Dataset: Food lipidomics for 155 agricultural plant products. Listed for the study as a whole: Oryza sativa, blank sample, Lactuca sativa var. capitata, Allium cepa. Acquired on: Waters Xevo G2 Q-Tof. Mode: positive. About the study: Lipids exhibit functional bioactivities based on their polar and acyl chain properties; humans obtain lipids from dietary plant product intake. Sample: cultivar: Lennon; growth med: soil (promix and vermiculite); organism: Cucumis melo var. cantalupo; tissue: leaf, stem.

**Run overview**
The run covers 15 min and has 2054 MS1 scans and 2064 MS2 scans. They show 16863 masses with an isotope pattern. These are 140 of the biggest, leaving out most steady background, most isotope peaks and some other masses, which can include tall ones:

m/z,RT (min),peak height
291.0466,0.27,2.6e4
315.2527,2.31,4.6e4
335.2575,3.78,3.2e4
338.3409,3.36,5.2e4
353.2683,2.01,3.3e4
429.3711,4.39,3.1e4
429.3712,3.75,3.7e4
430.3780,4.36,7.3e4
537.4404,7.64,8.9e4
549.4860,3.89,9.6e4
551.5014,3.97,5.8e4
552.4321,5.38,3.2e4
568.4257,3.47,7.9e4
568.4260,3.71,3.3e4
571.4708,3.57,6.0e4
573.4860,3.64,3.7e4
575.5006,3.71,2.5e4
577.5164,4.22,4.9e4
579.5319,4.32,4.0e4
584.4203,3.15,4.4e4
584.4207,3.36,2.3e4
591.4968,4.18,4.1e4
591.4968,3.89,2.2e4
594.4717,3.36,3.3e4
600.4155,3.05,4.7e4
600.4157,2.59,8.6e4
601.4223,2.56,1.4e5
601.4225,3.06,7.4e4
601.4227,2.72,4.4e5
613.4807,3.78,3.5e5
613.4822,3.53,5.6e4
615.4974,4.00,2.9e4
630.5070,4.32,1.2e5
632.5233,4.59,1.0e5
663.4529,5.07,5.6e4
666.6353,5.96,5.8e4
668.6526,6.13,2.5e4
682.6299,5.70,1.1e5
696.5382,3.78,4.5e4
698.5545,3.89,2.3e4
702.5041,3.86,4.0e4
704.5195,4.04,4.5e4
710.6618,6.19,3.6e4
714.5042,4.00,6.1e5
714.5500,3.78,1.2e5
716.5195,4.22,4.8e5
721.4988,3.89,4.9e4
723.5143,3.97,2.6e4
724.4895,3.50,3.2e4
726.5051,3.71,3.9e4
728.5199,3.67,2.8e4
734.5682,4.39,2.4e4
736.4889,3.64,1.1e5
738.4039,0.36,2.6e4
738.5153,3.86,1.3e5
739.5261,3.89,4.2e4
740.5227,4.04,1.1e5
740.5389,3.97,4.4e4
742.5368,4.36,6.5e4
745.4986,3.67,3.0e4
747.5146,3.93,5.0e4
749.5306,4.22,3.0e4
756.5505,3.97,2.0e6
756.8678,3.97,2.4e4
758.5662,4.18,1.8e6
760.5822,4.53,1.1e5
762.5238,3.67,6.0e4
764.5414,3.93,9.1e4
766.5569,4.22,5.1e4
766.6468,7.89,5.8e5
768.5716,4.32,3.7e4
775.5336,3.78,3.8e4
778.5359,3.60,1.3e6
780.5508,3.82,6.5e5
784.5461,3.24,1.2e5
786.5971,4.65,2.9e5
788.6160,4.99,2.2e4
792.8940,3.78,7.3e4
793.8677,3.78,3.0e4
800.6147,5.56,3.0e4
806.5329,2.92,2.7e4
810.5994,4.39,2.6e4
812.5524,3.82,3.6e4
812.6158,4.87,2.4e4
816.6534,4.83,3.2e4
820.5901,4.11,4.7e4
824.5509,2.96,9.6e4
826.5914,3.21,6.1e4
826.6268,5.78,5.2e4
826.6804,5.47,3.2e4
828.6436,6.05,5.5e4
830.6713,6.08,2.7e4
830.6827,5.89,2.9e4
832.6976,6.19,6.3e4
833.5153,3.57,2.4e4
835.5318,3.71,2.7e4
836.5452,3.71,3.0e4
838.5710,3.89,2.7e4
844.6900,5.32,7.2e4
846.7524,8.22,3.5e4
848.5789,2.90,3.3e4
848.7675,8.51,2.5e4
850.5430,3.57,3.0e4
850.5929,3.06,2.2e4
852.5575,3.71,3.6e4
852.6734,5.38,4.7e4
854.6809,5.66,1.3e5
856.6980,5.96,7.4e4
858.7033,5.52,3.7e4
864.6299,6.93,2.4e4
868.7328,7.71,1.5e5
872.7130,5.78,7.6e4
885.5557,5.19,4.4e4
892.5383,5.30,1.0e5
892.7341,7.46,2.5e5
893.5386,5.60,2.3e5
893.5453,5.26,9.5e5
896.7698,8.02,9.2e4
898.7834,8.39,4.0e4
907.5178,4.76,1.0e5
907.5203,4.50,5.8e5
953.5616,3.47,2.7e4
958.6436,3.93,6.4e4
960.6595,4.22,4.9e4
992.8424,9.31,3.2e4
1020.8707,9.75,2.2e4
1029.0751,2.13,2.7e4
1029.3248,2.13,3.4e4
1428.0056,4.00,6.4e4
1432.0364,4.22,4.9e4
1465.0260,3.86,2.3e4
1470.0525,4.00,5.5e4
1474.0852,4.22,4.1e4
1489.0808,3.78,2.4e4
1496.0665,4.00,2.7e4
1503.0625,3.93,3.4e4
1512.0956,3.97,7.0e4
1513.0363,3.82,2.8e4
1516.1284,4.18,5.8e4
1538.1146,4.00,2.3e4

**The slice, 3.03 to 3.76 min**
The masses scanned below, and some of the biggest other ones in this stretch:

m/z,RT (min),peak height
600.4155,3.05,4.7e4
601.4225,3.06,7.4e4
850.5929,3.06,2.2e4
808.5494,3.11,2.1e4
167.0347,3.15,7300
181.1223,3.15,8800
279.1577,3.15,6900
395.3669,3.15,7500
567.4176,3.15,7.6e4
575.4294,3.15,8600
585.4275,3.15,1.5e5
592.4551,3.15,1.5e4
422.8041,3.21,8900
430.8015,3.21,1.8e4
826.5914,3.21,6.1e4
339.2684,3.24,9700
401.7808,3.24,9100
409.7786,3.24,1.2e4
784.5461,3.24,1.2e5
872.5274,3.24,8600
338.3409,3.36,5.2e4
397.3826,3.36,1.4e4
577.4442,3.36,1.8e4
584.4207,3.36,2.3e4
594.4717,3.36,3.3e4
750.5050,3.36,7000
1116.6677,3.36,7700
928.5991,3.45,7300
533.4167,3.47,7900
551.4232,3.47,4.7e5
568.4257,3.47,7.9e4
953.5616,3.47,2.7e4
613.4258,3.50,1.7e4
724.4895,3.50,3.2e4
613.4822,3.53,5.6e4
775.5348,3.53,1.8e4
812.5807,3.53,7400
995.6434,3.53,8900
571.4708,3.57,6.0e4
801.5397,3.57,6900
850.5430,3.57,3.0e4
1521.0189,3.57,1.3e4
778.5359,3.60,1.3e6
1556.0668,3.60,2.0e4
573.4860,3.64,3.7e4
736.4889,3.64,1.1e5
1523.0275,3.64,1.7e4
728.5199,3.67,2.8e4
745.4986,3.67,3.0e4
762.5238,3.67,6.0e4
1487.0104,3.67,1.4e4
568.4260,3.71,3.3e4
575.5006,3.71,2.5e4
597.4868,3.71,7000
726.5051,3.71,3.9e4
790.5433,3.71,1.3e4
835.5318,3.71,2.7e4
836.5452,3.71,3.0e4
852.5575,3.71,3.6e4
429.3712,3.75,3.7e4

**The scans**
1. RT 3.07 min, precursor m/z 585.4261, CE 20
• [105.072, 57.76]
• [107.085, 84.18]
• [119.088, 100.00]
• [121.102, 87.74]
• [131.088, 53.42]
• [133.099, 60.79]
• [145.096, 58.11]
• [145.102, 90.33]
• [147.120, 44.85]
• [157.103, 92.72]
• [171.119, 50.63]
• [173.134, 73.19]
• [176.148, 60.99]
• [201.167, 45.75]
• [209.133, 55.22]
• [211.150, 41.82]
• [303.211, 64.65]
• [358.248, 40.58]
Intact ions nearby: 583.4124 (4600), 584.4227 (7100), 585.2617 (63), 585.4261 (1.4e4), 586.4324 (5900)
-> The ion is C40H57O3+. Much of the strong signal is not assigned to this ion.

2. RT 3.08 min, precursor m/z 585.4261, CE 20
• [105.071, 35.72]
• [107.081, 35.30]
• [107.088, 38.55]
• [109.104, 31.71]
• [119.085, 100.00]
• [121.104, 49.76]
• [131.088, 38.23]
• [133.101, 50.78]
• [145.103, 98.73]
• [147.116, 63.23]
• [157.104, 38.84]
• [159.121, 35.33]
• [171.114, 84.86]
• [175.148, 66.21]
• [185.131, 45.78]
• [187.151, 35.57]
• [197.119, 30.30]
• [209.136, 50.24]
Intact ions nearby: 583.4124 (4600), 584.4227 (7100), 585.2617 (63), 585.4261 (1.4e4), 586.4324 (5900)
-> The ion is C40H57O3+. Much of the strong signal is not assigned to this ion.

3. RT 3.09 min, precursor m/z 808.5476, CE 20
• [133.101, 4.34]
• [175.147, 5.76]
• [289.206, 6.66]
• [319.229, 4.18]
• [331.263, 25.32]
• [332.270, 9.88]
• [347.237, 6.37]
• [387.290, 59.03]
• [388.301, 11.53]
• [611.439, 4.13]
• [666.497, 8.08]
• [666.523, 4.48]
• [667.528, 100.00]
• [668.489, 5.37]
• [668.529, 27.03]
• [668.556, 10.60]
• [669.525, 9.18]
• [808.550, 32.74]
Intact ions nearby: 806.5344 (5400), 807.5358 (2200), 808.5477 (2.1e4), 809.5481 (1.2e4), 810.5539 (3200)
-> Best ion formula, uncertain: C45H79NO9P+.

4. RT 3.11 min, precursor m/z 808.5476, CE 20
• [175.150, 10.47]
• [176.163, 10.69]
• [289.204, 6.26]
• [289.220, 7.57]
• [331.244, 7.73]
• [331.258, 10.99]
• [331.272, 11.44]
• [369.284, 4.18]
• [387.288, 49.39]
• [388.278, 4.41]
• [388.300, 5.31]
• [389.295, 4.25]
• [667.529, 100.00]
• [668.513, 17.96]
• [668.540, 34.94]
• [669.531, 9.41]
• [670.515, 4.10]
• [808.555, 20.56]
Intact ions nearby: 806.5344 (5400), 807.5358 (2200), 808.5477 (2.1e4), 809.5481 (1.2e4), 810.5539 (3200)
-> Probably PE 40:6;O, C45H78NO9P, as [M+H]+.
Annotated peaks: 808.555: precursor; 670.515: C38H73NO6P+; 668.540: C39H75NO5P+; 667.529: C43H71O5+; 387.288: C25H39O3+; 331.244: C25H31+

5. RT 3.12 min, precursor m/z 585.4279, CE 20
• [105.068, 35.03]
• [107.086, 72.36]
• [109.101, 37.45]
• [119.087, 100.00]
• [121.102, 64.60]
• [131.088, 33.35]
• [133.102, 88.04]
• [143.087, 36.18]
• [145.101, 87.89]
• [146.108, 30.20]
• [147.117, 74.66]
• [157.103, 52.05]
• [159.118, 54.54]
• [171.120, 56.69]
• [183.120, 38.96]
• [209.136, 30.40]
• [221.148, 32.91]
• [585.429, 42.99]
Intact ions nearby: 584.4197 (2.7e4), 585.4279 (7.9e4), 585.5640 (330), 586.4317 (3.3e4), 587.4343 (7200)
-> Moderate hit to Antheraxanthin, CC1=C(C=CC(C)=CC=CC(C)=CC=CC=C(C)C=CC=C(C)C=CC23OC2(C)CC(O)CC3(C)C)C(C)(C)CC(O)C1; C40H56O3 as [M+H]+. The formula is firmer than the structure. Class: Lipids and lipid-like molecules > Prenol lipids.
Annotated peaks: 585.429: precursor; 159.118: C12H15+; 147.117: C11H15+; 145.101: C11H13+; 133.102: C10H13+; 119.087: C9H11+; 109.101: C8H13+; 107.086: C8H11+

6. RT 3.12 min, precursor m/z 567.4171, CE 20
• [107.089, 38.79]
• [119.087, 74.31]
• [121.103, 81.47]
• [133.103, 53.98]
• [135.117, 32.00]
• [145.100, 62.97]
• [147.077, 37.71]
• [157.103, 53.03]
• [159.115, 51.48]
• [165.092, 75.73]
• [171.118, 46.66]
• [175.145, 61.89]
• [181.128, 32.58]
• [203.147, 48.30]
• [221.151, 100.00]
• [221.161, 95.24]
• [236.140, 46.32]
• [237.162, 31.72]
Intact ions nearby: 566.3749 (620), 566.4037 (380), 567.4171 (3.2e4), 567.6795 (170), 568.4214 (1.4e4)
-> Appears at about the same time as scan 5, and together they fit one molecule, C40H56O3, as [M+H]+ there and [M+H-H2O]+ here. From this scan alone: Low-mass fragments fit 171.118 C13H15+, 135.117 C10H15+, 119.087 C9H11+. Formula: undetermined. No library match.

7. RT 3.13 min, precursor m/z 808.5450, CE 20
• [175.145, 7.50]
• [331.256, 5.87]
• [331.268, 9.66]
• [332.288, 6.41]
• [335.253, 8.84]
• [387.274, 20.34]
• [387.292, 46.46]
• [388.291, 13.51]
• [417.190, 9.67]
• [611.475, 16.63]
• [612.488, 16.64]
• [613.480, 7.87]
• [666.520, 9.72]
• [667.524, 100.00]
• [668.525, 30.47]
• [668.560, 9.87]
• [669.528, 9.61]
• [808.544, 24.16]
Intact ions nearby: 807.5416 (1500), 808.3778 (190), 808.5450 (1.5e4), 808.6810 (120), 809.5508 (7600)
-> A weak lead: PE 40:6;O, C45H78NO9P, [M+H]+. This scan alone may not settle the call.
Annotated peaks: 808.544: precursor; 668.560: C43H74NO4+; 666.520: C39H73NO5P+; 387.274: C21H39O6+

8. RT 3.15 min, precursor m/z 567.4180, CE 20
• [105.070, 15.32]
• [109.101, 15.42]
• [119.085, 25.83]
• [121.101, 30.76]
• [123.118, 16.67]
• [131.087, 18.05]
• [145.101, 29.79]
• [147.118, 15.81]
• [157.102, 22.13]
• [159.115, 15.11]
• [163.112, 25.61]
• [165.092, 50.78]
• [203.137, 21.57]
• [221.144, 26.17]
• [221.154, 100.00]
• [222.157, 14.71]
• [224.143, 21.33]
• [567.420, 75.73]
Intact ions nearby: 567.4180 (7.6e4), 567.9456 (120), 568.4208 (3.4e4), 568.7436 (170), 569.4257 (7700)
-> Comes out with scan 5, and together they fit one molecule, C40H56O3, as [M+H]+ there and [M+H-H2O]+ here. That would make the ion C40H55O2+.
Chance of each structure for C40H54O2 [M+H]+: CC(C=CC=C(C)C=CC1=C(C)CC(O)CC1(C)C)=CC=CC=C(C)C=CC=C(C)C=CC1C(C)=CC(=O)CC1(C)C, p=0.13; not listed, p=0.87
Annotated peaks: 567.420: precursor; 221.154: C14H21O2+; 165.092: C10H13O2+; 163.112: C11H15O+; 157.102: C12H13+; 147.118: C11H15+; 145.101: C11H13+; 123.118: C9H15+; 119.085: C9H11+; 109.101: C8H13+; 105.070: C8H9+

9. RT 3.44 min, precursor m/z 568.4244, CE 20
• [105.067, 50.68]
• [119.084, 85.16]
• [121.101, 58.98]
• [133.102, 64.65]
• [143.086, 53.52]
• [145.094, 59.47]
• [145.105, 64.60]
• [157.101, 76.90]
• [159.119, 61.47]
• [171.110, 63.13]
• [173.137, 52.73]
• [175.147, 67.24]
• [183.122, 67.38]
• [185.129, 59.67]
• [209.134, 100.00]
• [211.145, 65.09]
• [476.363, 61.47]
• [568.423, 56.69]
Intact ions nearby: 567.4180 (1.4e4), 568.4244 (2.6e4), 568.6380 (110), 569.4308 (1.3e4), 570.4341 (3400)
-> Best ion formula, uncertain: C40H55O2+. The selected precursor is its M+1 isotope peak.

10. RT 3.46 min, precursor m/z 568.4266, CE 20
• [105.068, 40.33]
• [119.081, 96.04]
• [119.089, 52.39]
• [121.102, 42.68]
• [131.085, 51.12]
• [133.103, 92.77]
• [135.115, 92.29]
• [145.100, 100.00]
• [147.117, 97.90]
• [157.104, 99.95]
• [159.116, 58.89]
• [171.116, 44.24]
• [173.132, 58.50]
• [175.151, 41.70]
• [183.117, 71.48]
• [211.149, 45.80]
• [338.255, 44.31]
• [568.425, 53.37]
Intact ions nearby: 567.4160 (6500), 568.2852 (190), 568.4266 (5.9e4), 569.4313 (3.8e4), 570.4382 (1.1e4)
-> Best ion formula, uncertain: C40H55O2+. The selected precursor is its M+1 isotope peak.

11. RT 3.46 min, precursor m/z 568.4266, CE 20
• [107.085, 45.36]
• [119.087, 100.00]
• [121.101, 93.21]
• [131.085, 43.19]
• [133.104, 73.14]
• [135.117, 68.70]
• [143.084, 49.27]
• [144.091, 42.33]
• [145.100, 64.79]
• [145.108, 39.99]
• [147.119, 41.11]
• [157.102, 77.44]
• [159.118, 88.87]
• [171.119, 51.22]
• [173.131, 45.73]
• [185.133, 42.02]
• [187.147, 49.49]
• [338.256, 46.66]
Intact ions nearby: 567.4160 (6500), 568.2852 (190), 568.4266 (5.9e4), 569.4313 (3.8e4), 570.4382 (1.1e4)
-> Best ion formula, uncertain: C40H55O2+. The selected precursor is its M+1 isotope peak.

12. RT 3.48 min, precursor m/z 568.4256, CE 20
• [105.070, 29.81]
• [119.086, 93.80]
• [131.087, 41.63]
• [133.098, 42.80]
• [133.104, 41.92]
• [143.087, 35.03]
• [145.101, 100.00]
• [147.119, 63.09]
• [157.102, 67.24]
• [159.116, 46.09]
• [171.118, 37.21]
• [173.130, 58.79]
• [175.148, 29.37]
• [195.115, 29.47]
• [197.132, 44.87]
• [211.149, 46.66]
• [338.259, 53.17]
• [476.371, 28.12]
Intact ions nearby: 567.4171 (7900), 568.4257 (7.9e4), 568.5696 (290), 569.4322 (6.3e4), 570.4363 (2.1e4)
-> Best ion formula, uncertain: C40H55O2+. The selected precursor is its M+1 isotope peak.

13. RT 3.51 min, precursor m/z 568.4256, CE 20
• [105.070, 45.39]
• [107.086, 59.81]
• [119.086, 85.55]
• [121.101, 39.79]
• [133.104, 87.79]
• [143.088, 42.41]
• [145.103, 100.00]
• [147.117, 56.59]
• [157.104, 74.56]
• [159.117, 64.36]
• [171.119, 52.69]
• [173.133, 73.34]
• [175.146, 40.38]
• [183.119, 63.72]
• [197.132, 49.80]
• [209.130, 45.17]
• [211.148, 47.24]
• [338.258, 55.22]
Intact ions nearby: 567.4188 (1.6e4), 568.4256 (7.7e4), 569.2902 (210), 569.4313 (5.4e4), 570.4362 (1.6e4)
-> Best ion formula, uncertain: C40H55O2+. The selected precursor is its M+1 isotope peak.

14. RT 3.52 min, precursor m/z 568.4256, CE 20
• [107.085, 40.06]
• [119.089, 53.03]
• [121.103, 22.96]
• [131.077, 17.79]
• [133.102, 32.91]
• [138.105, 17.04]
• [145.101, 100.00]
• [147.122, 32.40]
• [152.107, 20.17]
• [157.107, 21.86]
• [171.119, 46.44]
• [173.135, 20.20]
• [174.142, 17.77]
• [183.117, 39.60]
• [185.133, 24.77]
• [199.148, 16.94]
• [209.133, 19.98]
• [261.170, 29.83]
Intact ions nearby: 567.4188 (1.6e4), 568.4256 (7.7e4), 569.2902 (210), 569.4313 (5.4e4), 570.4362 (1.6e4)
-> Low-mass fragments fit 145.101 C11H13+, 133.102 C10H13+. Formula: undetermined. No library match.

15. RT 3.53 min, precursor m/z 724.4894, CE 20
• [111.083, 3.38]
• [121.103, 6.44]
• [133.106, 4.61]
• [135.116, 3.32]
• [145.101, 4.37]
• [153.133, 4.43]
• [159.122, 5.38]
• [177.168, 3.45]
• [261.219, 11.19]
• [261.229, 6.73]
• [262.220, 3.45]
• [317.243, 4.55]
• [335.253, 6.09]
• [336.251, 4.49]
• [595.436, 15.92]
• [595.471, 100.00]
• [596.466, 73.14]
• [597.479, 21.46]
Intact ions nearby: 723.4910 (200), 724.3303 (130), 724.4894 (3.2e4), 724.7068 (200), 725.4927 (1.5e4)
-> A weak lead: PA 37:6, C40H67O8P, [M+NH4]+.
Annotated peaks: 145.101: C11H13+

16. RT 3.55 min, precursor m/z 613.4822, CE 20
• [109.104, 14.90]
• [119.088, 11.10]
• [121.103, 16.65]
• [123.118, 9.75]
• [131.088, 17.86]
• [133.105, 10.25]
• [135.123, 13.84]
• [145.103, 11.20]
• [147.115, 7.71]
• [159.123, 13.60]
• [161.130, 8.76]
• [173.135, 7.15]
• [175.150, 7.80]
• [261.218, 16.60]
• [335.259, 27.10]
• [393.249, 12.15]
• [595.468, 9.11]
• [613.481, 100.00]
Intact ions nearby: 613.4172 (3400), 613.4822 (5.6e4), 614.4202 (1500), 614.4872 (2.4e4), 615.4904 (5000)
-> Best ion formula, uncertain: C39H65O5+.

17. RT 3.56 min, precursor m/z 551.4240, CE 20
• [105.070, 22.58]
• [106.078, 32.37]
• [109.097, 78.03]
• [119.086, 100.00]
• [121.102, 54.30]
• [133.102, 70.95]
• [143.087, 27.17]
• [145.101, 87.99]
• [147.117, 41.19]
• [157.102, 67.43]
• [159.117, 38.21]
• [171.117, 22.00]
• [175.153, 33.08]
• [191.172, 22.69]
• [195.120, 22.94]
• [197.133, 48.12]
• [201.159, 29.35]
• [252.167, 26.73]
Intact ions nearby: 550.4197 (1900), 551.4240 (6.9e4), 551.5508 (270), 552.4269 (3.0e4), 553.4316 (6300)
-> The ion is C40H55O+. Likely class: Prenol lipids.
Annotated peaks: 197.133: C15H17+; 171.117: C13H15+; 159.117: C12H15+; 157.102: C12H13+; 147.117: C11H15+; 145.101: C11H13+; 133.102: C10H13+; 119.086: C9H11+; 105.070: C8H9+

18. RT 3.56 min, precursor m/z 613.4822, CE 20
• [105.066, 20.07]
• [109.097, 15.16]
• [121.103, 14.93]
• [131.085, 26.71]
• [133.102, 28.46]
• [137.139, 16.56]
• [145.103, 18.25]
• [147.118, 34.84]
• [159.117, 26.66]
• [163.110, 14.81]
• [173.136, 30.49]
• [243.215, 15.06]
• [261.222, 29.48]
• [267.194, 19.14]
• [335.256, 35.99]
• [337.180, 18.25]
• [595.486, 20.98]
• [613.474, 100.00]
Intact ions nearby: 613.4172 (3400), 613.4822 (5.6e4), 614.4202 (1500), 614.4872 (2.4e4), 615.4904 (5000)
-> Low-mass fragments fit 159.117 C12H15+, 133.102 C10H13+. Formula: undetermined. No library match.

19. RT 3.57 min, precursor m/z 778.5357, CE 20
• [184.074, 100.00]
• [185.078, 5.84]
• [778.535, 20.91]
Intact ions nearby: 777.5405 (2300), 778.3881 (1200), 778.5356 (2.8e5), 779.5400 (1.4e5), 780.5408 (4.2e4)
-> Likely formula C44H76NO8P ([M+H]+, ion C44H77NO8P+). Likely class: Glycerophospholipids.

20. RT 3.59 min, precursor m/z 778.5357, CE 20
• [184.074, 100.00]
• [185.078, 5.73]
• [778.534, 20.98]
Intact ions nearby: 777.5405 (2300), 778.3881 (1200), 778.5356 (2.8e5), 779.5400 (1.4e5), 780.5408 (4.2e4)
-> Likely formula C44H76NO8P ([M+H]+, ion C44H77NO8P+). Likely class: Glycerophospholipids.

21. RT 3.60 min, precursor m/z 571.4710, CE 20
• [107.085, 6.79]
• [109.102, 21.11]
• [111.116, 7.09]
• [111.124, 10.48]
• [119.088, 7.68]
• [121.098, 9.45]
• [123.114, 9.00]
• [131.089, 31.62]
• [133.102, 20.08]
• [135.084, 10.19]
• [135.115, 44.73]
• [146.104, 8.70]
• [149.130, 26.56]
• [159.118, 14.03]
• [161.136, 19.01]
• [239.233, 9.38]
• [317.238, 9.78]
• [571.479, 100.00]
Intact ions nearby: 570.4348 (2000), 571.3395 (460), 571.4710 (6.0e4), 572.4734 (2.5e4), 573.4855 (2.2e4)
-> Low-mass fragments fit 159.118 C12H15+, 133.102 C10H13+, 111.116 C8H15+, 109.102 C8H13+. Formula: undetermined. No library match.

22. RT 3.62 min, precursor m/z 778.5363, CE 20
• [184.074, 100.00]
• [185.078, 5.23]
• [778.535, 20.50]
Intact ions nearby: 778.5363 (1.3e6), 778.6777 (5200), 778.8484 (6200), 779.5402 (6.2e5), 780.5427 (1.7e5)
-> Likely formula C44H76NO8P ([M+H]+, ion C44H77NO8P+). Likely class: Glycerophospholipids.

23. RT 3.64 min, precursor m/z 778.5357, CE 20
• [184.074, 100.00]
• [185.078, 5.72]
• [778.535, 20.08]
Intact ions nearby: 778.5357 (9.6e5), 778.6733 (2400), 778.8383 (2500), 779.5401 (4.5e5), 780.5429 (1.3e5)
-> Likely formula C44H76NO8P ([M+H]+, ion C44H77NO8P+). Likely class: Glycerophospholipids.

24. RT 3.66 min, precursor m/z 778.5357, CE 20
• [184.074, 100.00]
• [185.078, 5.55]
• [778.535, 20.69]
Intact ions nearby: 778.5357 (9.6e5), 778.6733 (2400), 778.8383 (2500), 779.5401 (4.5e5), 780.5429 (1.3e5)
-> PC 36:6, C44H76NO8P, [M+H]+; phosphatidylcholine by its class-specific fragments. Only the total of carbons and double bonds is known.

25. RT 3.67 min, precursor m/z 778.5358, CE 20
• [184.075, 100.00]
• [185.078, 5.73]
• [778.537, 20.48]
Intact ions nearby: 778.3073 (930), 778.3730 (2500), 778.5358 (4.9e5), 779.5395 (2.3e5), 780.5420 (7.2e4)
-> Level 3: PC 36:6 | C44H76NO8P | [M+H]+.

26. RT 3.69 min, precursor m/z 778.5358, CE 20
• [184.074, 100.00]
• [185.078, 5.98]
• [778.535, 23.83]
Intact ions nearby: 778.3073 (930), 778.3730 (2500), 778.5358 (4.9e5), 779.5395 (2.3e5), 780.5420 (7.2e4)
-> Likely formula C44H76NO8P ([M+H]+, ion C44H77NO8P+). Likely class: Glycerophospholipids.

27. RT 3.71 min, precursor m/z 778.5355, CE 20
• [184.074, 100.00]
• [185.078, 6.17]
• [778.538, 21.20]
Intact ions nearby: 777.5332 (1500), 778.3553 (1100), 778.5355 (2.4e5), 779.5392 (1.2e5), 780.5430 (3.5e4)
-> Likely formula C44H76NO8P ([M+H]+, ion C44H77NO8P+). Likely class: Glycerophospholipids.

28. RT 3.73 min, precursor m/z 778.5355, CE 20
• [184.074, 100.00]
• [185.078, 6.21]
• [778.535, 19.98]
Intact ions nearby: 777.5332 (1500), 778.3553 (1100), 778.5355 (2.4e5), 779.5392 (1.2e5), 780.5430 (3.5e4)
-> Likely formula C44H76NO8P ([M+H]+, ion C44H77NO8P+). Likely class: Glycerophospholipids.
Annotated peaks: 778.535: precursor; 184.074: C5H15NO4P+

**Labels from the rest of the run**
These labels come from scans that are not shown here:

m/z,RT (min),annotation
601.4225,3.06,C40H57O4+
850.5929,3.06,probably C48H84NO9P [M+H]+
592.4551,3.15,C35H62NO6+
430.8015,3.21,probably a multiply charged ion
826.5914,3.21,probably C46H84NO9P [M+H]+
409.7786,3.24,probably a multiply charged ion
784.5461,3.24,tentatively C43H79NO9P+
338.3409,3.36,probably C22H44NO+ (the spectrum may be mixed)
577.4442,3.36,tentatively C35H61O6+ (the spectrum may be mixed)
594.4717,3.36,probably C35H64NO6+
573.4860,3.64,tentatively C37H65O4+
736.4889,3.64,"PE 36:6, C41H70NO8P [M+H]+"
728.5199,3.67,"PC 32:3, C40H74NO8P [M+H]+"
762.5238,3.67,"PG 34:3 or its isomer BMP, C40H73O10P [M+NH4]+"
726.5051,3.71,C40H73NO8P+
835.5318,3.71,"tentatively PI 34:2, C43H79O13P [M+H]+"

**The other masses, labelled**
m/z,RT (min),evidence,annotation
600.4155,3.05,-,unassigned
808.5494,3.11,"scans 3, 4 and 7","likely PE 40:6;O, C45H78NO9P [M+H]+"
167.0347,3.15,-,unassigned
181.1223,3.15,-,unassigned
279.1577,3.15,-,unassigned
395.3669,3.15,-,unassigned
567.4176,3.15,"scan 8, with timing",probably [M+H-H2O]+ of the molecule that gives 585.4275 (tentatively Antheraxanthin or an isomer)
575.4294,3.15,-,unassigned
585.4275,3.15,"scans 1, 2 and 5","tentatively Antheraxanthin or an isomer, C40H56O3 [M+H]+"
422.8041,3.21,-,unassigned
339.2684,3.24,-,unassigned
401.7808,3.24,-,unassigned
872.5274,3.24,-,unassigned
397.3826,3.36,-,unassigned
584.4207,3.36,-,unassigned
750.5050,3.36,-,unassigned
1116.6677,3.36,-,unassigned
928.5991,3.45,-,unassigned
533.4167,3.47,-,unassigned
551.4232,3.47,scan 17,C40H55O+
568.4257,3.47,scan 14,unassigned
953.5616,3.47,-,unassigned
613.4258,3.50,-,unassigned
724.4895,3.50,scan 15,"tentatively PA 37:6, C40H67O8P [M+NH4]+"
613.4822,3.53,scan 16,tentatively C39H65O5+
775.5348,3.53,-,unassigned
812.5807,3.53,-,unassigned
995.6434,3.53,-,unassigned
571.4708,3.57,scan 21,unassigned
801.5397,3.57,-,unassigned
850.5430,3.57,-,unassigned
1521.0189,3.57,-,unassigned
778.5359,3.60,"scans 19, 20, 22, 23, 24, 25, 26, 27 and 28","PC 36:6, C44H76NO8P [M+H]+"
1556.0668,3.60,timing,probably [2M+H]+ of the molecule that gives 778.5359 (PC 36:6)
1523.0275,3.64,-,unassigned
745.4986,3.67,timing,probably [M+H]+ of the molecule that gives 762.5238 (PG 34:3 or its isomer BMP)
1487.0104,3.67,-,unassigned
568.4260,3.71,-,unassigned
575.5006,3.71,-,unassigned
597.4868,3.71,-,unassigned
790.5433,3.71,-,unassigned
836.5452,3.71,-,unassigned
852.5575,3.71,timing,probably [M+NH4]+ of the molecule that gives 835.5318 (tentatively PI 34:2)
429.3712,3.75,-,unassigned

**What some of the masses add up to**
- At 3.15 min, 2 masses probably come from one molecule, tentatively Antheraxanthin or an isomer (C40H56O3): 585.4275 [M+H]+ and 567.4176 [M+H-H2O]+.
- At 3.60 min, 2 masses probably come from one molecule, PC 36:6 (C44H76NO8P): 778.5359 [M+H]+ and 1556.0668 [2M+H]+.
- At 3.67 min, 2 masses probably come from one molecule, PG 34:3 or its isomer BMP (C40H73O10P): 762.5238 [M+NH4]+ and 745.4986 [M+H]+.
- At 3.71 min, 2 masses probably come from one molecule, tentatively PI 34:2 (C43H79O13P): 835.5318 [M+H]+ and 852.5575 [M+NH4]+.